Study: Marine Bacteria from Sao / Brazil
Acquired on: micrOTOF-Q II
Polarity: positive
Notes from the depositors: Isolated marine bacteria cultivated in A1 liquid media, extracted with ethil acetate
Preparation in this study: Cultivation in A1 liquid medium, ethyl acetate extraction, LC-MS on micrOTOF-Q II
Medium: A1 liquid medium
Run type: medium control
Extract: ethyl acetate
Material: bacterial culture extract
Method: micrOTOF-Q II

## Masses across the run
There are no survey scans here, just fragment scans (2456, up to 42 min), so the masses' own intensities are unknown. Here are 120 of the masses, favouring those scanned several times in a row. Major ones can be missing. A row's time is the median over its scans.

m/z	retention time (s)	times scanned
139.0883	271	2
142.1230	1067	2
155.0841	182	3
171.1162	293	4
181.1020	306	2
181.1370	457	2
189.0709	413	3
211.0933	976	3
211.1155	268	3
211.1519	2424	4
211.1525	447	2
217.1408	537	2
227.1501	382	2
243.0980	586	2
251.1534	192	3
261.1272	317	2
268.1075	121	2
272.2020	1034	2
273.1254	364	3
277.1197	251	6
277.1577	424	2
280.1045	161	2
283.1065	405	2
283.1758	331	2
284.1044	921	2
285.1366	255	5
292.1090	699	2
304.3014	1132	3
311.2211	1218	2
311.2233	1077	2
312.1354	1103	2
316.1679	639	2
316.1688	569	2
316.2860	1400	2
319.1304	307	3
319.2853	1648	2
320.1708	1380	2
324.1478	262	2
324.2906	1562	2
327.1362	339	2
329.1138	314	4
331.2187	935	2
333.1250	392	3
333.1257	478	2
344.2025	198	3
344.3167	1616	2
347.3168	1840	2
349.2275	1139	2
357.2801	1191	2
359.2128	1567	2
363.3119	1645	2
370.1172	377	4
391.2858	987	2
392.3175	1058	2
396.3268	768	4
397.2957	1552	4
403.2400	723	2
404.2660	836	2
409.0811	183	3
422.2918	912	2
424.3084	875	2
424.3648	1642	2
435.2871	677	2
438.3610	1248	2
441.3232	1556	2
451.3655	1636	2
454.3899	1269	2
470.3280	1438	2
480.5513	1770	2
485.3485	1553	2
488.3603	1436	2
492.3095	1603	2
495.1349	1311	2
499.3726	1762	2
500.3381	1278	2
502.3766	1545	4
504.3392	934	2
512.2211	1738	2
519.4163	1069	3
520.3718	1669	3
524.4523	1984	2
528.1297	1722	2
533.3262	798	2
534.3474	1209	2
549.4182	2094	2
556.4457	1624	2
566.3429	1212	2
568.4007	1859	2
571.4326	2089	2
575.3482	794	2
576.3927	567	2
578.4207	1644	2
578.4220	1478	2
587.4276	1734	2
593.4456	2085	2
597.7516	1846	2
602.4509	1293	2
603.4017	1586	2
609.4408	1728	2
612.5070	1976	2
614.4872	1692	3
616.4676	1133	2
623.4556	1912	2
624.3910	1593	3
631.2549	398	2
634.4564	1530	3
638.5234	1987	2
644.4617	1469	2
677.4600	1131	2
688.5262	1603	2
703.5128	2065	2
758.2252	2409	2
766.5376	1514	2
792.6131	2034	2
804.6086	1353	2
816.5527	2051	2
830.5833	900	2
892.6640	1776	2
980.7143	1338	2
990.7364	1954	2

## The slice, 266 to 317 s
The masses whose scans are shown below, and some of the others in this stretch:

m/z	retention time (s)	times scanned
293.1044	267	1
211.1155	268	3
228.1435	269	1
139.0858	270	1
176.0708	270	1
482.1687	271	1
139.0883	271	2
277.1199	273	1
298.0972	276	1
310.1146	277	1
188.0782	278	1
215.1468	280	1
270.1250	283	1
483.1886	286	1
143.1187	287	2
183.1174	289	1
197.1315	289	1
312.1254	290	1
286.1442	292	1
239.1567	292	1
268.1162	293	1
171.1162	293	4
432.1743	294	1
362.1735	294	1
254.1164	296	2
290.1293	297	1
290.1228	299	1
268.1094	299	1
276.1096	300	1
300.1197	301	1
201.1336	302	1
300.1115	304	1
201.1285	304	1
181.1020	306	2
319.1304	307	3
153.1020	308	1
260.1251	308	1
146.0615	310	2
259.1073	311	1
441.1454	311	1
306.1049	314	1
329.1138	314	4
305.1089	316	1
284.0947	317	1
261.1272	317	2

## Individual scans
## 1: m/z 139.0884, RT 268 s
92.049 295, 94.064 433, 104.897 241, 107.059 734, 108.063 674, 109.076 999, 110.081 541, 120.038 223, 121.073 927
Losses from the precursor: CH2O to 109.076. Small ions: 92.049 C6H6N+.

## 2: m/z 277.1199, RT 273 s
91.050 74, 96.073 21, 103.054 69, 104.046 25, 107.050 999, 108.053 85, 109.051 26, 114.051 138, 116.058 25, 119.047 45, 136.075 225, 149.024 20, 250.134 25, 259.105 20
[M+H]+ of C14H16N2O4; a weak lead is cyclo(3-Hydroxy-Pro-Tyr), O=C1NC(Cc2ccc(O)cc2)C(=O)N2CC(O)CC12 or something close to it. (p = 0.52). Class: Carboxylic acids and derivatives.
Annotated peaks: 91.050 C2H7N2O2+ | 103.054 C8H7+ | 107.050 C7H7O+ | 119.047 C8H7O+ | 136.075 C8H10NO+
Possible structures for C14H16N2O4 [M+H]+ (probability): cyclo(3-Hydroxy-Pro-Tyr), O=C1NC(Cc2ccc(O)cc2)C(=O)N2CC(O)CC12, p=43% | something else, p=57%

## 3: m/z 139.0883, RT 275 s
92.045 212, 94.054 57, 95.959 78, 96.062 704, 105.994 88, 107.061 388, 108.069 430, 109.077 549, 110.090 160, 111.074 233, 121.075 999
Losses from the precursor: CH2O to 109.077, CH4O to 107.061.

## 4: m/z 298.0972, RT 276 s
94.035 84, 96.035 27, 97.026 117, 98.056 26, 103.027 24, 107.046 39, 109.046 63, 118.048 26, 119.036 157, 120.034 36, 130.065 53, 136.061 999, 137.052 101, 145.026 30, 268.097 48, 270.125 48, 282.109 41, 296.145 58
[M+H]+ of C11H15N5O3S; a weak lead is 5'-methylthioadenosine, CSCC1OC(n2cnc3c(N)ncnc32)C(O)C1O or something close to it. (p = 0.56).
Annotated peaks: 130.065 C9H8N+ | 136.061 C5H6N5+
Possible structures for C11H15N5O3S [M+H]+ (probability): 5'-methylthioadenosine, CSCC1OC(n2cnc3c(N)ncnc32)C(O)C1O, p=35% | CSC1C(O)C(CO)OC1n1cnc2c(N)ncnc21, p=6% | something else, p=59%

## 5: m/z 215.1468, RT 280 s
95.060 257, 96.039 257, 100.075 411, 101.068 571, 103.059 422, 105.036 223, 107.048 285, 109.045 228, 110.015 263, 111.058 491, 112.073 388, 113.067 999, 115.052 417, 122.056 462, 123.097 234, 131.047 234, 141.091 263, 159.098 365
Unknown.

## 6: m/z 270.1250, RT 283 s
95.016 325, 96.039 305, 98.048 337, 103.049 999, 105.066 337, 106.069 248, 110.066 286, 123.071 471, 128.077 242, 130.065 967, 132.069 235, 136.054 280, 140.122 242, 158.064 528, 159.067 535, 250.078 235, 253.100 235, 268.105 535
C15H16N3O2+; most likely C15H15N3O2 as [M+H]+. No structure assigned.

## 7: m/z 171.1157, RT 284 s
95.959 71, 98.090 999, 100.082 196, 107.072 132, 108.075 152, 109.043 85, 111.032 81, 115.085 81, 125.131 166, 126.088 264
No confident match or formula.

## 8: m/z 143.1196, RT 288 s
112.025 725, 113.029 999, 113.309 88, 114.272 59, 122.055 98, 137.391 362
Best ion formula, uncertain: C7H15N2O+. Much of the strong signal is not assigned to this ion.

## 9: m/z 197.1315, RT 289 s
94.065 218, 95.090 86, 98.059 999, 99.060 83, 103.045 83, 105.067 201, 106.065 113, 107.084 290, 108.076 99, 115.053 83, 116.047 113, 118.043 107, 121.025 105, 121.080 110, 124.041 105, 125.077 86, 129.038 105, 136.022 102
No annotation.

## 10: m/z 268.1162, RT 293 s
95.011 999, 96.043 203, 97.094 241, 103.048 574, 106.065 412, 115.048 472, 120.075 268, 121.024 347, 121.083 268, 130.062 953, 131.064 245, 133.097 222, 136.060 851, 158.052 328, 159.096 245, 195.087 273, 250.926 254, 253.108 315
Small ions: 106.065 C7H8N+, 103.048 C3H7N2O2+.

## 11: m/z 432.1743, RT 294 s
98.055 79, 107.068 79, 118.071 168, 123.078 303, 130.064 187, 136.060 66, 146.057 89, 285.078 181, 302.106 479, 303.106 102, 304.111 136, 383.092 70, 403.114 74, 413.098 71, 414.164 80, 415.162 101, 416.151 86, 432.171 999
Small ions: 107.068 C4H11O3+.

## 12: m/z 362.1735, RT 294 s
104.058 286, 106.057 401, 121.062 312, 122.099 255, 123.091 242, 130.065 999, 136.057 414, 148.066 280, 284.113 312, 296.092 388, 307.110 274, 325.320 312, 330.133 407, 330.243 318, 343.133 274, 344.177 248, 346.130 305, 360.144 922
Small ions: 130.065 C9H8N+, 123.091 C7H11N2+.

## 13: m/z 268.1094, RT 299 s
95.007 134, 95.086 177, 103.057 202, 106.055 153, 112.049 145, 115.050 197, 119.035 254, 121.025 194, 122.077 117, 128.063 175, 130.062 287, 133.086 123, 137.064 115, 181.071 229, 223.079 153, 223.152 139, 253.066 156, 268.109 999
Losses from the precursor: C6H10O5 to 106.055. Small ions: 95.086 C7H11+.

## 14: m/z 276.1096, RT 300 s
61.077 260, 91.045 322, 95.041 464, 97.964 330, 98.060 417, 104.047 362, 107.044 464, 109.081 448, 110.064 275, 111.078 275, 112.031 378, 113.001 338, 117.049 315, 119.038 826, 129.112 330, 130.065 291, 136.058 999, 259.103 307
Small ions: 130.065 C9H8N+, 129.112 C5H13N4+, 61.077 C2H9N2+.

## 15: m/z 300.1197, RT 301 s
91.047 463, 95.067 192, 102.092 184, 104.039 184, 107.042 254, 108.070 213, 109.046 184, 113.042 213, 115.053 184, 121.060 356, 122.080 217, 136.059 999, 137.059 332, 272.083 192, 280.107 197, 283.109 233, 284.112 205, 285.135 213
Small ions: 122.080 C4H12NO3+.

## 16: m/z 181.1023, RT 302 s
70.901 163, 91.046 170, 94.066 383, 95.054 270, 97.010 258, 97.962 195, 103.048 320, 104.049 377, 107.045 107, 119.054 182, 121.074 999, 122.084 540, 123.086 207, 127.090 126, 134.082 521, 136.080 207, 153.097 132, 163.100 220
Losses from the precursor: CH3NO to 136.080.

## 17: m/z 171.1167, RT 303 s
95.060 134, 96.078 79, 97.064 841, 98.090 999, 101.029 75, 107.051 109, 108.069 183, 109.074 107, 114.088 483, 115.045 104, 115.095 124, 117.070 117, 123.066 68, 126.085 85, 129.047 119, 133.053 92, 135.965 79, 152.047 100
Small ions: 117.070 C9H9+.

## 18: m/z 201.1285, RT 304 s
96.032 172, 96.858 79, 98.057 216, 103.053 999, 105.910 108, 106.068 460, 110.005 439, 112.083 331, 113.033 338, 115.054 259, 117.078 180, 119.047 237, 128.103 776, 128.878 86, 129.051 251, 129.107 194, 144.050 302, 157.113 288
Small ions: 115.054 C9H7+.

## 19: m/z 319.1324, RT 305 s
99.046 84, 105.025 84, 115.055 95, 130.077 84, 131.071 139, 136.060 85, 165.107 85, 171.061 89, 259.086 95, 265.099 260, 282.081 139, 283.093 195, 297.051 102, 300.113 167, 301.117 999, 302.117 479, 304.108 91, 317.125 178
Losses from the precursor: H2O to 301.117, 3 H2O to 265.099.

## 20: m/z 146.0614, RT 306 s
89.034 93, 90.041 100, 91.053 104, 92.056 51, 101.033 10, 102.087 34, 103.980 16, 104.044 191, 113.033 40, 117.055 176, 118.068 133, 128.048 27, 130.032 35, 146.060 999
Ion formula C9H8NO+; adduct and structure open. A better scan would help confirm this.

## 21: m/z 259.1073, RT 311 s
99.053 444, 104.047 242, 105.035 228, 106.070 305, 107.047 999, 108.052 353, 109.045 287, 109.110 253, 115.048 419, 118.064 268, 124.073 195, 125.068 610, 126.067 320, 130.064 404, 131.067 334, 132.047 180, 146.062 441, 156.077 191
Small ions: 130.064 C9H8N+, 115.048 C4H7N2O2+.

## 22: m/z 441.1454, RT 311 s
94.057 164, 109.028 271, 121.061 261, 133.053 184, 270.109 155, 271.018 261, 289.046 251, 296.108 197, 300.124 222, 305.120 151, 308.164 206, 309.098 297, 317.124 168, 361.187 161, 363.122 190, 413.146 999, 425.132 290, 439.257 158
Tentative formulas, best first: C18H25N4O7S+, score 0.08. Losses from the precursor: CO to 413.146, SO3 to 361.187, C5H8O4 to 309.098, C2H8NO4P to 300.124.

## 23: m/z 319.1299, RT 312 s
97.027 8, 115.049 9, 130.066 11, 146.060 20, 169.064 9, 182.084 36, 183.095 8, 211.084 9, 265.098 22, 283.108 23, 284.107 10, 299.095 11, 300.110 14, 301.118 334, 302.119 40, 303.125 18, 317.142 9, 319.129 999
Tentative formulas, best first: C16H19N2O5+, score 0.80. If right, neutral C16H18N2O5, [M+H]+. Under C16H19N2O5+: fragments: 301.118 C16H17N2O4+, 283.108 C16H15N2O3+, 265.098 C16H13N2O2+, 146.060 C9H8NO+.

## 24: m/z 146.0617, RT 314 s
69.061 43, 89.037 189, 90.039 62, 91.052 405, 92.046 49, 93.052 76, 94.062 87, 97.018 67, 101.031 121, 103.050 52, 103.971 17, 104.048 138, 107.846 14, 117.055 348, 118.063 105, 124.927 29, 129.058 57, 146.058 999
Ion formula C9H8NO+; adduct and structure open.

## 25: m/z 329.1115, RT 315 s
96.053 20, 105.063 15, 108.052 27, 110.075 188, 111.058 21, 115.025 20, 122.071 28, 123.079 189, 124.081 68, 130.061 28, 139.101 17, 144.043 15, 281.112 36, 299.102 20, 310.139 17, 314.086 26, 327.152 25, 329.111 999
Best ion formula, uncertain: C15H18N2NaO5+. Another ion of the same compound would help confirm this. (p = 0.76).
Annotated peaks: 115.025 C5H4N2Na+ | 130.061 C7H9NNa+ | 144.043 C9H6NO+ | 281.112 C13H17N2O5+ (loss of C2HNa) | 329.111 C15H18N2NaO5+ (precursor)

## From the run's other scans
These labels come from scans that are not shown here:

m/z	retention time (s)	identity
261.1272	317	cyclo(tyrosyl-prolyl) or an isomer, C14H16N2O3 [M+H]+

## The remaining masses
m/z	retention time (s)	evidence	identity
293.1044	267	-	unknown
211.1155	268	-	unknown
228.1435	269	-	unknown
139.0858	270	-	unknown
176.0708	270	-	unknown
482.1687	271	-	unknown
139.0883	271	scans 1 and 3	unknown
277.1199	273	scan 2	tentatively cyclo(3-Hydroxy-Pro-Tyr) or an isomer, C14H16N2O4 [M+H]+
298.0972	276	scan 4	tentatively 5'-methylthioadenosine or an isomer, C11H15N5O3S [M+H]+
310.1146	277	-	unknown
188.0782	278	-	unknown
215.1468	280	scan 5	unknown
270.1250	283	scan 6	probably C15H15N3O2 [M+H]+
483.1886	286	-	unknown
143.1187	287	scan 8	tentatively C7H15N2O+ (the spectrum may be mixed)
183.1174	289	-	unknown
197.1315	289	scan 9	unknown
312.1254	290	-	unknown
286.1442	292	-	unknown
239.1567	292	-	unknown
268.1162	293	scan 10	unknown
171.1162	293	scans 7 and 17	unknown
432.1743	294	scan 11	unknown
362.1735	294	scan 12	unknown
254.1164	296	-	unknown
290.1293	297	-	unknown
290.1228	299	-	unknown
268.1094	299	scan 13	unknown
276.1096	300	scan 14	unknown
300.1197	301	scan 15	unknown
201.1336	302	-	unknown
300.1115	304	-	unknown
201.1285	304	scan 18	unknown
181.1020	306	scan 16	unknown
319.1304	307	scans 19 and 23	unknown
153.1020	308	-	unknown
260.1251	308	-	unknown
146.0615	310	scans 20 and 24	probably C9H8NO+
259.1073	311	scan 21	unknown
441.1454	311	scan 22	unknown
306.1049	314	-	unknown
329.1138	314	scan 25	tentatively C15H18N2NaO5+
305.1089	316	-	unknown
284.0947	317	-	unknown